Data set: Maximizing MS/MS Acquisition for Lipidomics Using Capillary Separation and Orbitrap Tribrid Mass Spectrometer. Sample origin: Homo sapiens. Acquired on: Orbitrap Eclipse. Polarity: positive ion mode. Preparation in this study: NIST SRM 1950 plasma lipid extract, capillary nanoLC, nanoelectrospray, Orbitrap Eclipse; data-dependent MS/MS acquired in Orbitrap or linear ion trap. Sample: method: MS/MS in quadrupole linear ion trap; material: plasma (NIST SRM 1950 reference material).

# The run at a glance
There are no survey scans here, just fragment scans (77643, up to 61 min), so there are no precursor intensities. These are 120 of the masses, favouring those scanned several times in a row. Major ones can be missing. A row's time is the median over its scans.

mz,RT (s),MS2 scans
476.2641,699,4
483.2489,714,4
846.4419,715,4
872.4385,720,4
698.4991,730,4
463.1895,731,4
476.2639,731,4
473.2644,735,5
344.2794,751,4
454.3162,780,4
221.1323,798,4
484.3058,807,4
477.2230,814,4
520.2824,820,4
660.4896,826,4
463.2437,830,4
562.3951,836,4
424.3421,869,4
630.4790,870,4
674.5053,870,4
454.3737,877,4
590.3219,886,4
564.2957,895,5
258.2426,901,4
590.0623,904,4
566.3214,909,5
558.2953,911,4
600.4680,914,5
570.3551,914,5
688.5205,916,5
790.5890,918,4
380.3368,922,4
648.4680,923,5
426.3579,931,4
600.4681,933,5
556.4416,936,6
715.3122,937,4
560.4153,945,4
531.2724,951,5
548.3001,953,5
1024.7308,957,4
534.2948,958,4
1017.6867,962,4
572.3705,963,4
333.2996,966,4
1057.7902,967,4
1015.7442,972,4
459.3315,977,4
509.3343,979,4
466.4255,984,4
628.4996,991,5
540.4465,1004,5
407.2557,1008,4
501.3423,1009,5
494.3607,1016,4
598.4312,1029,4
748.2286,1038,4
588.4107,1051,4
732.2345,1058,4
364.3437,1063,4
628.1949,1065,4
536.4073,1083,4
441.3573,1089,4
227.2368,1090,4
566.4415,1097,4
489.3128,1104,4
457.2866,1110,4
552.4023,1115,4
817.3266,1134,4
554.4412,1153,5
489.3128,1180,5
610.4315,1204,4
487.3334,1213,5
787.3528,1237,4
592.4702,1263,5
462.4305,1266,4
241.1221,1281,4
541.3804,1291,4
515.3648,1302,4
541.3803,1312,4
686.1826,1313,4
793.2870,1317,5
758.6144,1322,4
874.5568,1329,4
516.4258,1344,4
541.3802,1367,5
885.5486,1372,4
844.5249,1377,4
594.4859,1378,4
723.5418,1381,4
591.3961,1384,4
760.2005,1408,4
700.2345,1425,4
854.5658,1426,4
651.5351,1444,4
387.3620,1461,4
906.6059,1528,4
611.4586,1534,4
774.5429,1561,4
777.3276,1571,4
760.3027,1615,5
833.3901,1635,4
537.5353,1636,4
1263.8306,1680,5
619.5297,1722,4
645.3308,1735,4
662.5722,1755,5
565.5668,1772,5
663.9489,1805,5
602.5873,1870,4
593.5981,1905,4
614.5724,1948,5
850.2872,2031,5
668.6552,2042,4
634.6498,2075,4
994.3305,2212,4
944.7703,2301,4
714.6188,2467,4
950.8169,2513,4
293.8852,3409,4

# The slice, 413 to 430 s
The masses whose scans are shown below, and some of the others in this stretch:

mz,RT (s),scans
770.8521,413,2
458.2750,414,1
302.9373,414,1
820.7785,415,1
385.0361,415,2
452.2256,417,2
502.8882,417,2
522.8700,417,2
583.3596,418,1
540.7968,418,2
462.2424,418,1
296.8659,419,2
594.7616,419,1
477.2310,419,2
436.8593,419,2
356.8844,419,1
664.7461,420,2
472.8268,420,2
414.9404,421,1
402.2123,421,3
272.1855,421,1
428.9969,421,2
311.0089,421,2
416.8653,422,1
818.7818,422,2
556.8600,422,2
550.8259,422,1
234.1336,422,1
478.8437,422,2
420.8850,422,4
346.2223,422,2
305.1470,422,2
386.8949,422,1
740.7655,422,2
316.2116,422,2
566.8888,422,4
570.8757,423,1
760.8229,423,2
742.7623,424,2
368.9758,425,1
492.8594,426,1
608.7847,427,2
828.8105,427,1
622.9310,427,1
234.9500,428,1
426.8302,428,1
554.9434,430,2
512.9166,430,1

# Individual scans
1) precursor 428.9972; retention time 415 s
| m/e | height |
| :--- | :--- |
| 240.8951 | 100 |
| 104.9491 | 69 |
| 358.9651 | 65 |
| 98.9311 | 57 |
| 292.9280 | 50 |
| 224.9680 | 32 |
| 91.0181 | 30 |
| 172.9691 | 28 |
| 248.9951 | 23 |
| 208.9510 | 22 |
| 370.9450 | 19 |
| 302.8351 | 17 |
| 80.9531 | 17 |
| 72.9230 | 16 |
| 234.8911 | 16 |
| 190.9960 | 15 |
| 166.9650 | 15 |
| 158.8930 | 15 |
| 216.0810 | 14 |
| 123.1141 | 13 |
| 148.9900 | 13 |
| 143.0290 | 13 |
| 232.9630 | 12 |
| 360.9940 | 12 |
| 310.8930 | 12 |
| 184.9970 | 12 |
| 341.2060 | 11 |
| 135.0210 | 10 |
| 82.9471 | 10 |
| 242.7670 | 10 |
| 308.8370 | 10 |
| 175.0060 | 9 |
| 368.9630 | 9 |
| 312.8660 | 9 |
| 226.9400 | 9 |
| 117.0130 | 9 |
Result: Reads as inorganic or metal-containing ion. Confidence 0.65.

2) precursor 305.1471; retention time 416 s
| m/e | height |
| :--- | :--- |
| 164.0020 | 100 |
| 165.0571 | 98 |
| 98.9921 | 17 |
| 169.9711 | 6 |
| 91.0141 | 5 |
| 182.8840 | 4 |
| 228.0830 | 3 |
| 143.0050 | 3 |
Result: Ion formula C14H22N2NaO4+; adduct and structure open. This scan alone may not settle the call. Confidence 0.95.
Annotated peaks: 165.0571 C12H7N+•

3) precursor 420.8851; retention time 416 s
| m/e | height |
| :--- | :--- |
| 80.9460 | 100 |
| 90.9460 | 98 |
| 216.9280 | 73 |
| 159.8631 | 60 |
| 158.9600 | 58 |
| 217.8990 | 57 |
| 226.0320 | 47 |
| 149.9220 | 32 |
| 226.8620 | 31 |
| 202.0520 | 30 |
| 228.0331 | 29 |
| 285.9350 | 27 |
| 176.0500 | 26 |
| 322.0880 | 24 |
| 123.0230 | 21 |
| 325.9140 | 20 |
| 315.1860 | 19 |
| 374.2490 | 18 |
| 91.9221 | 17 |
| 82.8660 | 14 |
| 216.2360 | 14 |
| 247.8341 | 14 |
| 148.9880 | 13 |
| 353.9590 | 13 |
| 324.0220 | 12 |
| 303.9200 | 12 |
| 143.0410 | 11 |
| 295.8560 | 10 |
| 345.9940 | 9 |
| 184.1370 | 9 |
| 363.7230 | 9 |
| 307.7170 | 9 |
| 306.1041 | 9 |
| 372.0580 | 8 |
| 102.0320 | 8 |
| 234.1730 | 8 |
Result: Reads as inorganic or metal-containing ion. This scan alone may not settle the call. Confidence 0.78.

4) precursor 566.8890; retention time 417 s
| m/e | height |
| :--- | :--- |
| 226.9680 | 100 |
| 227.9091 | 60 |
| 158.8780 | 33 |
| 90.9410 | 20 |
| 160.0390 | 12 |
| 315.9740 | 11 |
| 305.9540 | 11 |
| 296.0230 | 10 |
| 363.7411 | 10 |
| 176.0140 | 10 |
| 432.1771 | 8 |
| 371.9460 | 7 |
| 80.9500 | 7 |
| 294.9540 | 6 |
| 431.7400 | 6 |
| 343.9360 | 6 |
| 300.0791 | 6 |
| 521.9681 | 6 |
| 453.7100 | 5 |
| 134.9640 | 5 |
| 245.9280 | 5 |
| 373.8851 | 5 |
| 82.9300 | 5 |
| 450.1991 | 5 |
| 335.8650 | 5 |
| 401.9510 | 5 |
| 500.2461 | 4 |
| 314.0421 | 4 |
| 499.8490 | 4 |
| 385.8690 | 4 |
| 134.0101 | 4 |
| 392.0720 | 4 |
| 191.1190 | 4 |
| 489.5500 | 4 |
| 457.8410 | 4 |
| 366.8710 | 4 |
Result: Reads as salt cluster ion. Confidence 0.65.

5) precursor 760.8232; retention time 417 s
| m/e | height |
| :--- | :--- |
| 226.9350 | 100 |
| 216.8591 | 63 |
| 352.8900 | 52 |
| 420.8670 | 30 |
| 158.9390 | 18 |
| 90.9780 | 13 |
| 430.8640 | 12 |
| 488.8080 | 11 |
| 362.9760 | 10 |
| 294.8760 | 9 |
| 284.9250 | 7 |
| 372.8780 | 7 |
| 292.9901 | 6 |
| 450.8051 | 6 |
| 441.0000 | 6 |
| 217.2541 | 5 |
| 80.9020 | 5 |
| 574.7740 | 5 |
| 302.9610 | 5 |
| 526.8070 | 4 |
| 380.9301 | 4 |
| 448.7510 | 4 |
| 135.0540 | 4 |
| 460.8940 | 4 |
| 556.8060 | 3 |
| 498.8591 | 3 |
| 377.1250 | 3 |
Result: Probably not a sample metabolite as such: salt cluster ion, C10H10O20ClNa12+. This scan alone may not settle the call. Confidence 0.72.

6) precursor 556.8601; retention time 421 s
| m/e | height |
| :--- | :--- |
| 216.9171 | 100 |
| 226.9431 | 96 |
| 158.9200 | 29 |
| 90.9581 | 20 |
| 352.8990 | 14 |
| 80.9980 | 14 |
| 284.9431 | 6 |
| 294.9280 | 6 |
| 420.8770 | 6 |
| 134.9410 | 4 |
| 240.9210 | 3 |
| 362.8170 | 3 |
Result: Reads as inorganic or metal-containing ion. Confidence 0.65.

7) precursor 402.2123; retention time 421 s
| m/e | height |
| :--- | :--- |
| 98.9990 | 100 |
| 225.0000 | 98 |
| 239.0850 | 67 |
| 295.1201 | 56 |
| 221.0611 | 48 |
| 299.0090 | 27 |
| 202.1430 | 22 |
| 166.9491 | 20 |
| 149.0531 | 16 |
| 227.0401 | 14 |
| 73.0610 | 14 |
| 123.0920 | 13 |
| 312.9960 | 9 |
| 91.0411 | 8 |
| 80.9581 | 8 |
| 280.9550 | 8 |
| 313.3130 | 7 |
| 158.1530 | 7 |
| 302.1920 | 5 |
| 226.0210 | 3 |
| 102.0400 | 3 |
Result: Reads as siloxane background ion. This scan alone may not settle the call. Confidence 0.93.

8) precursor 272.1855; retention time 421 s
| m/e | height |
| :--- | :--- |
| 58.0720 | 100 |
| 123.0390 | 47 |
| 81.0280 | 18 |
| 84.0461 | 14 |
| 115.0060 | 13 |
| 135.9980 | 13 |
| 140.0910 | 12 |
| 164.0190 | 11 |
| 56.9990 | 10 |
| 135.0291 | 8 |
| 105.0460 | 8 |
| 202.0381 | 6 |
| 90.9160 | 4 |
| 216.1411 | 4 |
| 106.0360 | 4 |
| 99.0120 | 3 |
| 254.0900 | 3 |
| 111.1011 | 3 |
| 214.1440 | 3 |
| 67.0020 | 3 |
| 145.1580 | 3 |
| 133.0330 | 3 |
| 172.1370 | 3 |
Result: Ion formula C14H26NO4+; adduct and structure open. This scan alone may not settle the call. Much of the strong signal is not assigned to this ion.

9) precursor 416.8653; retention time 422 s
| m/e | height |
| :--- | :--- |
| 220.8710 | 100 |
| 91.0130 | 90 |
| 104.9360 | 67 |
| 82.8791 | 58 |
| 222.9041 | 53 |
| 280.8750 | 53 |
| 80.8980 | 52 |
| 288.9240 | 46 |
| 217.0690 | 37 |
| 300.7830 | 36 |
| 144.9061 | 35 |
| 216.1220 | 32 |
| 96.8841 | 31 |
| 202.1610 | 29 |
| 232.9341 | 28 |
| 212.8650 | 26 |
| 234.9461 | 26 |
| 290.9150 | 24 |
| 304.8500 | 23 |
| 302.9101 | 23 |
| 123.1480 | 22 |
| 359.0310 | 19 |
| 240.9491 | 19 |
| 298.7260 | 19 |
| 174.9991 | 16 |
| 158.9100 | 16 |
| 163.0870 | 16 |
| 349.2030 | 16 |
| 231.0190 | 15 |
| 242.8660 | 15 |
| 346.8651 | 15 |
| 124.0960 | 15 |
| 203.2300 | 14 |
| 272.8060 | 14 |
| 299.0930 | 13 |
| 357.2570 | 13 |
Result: Reads as inorganic or metal-containing ion. Confidence 0.65.

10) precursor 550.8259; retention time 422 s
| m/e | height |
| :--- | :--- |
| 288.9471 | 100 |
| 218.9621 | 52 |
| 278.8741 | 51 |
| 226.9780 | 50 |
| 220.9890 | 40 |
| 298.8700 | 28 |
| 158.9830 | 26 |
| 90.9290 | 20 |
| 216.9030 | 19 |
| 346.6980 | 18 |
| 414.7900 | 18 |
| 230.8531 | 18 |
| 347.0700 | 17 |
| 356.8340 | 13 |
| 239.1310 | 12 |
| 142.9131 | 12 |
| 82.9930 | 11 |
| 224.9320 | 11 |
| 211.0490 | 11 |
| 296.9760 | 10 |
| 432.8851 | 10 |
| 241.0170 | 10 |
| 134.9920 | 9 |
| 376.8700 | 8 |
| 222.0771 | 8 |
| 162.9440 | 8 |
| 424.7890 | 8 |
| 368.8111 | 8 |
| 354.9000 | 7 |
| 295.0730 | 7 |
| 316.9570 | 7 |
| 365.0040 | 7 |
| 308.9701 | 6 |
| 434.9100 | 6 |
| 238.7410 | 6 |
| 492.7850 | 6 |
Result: Reads as inorganic or metal-containing ion. Confidence 0.65.

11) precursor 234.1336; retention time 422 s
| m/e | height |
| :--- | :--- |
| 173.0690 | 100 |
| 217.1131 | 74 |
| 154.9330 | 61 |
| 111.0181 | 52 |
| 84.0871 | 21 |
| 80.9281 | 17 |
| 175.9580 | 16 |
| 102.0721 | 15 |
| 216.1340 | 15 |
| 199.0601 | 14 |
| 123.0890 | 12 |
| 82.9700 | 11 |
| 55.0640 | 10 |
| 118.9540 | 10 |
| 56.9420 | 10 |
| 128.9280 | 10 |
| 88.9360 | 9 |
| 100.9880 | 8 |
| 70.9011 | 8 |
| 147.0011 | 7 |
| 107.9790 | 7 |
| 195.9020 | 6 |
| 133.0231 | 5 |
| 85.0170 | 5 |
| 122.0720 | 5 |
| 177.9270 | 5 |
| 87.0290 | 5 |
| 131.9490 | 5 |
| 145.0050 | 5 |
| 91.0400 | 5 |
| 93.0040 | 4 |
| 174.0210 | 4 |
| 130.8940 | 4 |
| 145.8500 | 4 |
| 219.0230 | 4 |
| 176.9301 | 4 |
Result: Best ion formula, uncertain: C10H20NO5+. Much of the strong signal is not assigned to this ion.

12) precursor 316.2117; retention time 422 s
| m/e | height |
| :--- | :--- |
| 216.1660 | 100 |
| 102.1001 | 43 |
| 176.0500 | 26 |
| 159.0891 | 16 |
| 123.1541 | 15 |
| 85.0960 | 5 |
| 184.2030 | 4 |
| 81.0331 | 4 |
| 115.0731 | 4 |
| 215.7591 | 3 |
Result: Ion formula C16H30NO5+; adduct and structure open. This scan alone may not settle the call. Much of the strong signal is not assigned to this ion.

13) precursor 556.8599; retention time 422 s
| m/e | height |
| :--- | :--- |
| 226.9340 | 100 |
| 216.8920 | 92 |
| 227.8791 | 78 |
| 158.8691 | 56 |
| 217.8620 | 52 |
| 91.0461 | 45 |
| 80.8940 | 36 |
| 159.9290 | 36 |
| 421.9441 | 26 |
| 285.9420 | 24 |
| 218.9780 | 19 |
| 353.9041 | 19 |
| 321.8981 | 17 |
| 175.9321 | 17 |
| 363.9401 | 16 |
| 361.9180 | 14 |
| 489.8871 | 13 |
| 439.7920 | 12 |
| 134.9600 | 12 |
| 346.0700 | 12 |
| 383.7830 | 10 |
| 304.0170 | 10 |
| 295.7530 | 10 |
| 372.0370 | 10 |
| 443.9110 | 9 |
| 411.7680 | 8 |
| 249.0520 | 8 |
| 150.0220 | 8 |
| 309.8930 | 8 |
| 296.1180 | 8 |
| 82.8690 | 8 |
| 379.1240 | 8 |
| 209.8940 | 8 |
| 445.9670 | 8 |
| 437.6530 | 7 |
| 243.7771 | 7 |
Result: Reads as inorganic or metal-containing ion. Confidence 0.65.

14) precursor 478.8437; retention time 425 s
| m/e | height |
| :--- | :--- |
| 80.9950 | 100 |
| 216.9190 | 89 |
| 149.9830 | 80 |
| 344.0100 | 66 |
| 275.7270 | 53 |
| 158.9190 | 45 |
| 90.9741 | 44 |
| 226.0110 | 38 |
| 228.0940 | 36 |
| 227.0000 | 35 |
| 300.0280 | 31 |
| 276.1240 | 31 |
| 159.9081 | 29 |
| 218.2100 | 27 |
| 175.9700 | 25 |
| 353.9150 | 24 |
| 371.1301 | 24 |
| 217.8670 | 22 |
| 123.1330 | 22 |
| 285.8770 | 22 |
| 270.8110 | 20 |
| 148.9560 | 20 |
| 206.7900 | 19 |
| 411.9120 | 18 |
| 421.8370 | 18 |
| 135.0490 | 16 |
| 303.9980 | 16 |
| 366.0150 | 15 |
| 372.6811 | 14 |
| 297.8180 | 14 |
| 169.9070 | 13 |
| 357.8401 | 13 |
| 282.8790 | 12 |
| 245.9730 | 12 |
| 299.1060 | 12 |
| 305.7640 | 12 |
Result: Reads as inorganic or metal-containing ion. This scan alone may not settle the call. Confidence 0.77.

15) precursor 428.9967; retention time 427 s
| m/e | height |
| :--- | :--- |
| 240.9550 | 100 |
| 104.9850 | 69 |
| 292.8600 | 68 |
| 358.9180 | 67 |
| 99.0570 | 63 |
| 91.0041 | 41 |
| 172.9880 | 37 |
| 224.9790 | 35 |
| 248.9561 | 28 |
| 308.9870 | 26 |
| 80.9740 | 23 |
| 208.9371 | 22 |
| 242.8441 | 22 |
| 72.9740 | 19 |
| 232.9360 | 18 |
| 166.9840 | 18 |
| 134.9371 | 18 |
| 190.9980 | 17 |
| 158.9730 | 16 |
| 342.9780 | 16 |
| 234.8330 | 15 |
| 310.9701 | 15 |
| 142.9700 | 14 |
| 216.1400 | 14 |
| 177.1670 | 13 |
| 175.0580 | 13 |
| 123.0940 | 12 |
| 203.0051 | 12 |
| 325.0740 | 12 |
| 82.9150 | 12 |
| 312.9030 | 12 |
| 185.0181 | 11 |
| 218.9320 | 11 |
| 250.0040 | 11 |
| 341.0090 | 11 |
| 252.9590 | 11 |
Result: Reads as inorganic or metal-containing ion. Confidence 0.65.

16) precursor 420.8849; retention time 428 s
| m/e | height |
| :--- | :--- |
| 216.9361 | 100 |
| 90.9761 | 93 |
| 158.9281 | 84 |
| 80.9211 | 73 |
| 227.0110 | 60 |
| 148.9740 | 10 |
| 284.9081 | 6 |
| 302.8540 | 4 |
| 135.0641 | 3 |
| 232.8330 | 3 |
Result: Reads as inorganic or metal-containing ion. Confidence 0.65.

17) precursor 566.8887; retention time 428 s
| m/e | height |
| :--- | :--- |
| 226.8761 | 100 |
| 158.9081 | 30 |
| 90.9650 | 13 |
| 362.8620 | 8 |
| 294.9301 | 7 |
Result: Reads as salt cluster ion. Confidence 0.65.

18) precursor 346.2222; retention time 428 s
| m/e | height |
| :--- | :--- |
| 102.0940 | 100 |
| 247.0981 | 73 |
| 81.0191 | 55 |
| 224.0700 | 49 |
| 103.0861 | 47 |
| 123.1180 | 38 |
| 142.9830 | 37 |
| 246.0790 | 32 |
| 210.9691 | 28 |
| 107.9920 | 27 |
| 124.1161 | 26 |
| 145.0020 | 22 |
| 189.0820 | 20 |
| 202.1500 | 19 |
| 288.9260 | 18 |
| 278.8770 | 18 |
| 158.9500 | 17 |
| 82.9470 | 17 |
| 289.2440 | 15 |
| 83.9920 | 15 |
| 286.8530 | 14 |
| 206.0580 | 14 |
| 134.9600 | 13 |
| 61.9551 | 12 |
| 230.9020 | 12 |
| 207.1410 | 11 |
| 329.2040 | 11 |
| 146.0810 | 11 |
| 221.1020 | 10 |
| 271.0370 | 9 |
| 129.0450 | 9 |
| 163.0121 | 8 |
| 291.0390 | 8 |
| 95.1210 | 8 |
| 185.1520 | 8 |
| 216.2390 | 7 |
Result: Not annotated.

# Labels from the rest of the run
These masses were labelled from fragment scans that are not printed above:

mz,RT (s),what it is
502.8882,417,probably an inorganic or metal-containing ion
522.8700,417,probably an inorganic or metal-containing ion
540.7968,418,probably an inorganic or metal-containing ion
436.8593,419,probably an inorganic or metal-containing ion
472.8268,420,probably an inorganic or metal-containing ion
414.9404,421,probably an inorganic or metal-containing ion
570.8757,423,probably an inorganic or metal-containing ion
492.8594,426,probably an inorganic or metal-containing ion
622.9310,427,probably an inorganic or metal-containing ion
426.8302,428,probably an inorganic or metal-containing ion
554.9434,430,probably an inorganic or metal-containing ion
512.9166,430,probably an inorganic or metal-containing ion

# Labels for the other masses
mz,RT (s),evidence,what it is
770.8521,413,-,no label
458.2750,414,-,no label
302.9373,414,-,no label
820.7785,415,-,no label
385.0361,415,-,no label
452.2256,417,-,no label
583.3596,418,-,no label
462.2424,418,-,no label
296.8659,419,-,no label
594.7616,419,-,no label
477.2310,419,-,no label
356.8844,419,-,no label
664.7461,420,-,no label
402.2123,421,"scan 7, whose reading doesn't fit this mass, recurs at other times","no label (perhaps background, or a peak's tail)"
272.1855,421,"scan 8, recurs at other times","probably C14H26NO4+ (the spectrum may be mixed) (perhaps background, or a peak's tail)"
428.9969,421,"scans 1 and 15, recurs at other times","probably an inorganic or metal-containing ion (perhaps background, or a peak's tail)"
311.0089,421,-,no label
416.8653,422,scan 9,probably an inorganic or metal-containing ion
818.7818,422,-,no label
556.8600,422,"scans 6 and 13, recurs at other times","probably an inorganic or metal-containing ion (perhaps background, or a peak's tail)"
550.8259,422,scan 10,probably an inorganic or metal-containing ion
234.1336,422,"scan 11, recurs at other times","tentatively C10H20NO5+ (the spectrum may be mixed) (perhaps background, or a peak's tail)"
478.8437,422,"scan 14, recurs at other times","probably an inorganic or metal-containing ion (perhaps background, or a peak's tail)"
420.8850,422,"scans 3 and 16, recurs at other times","probably an inorganic or metal-containing ion (perhaps background, or a peak's tail)"
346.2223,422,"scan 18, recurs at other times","no label (perhaps background, or a peak's tail)"
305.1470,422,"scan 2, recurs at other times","probably C14H22N2NaO4+ (perhaps background, or a peak's tail)"
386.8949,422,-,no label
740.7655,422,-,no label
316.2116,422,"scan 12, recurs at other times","probably C16H30NO5+ (the spectrum may be mixed) (perhaps background, or a peak's tail)"
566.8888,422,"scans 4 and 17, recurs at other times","probably a salt cluster ion (perhaps background, or a peak's tail)"
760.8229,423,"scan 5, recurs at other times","probably a salt cluster ion (perhaps background, or a peak's tail)"
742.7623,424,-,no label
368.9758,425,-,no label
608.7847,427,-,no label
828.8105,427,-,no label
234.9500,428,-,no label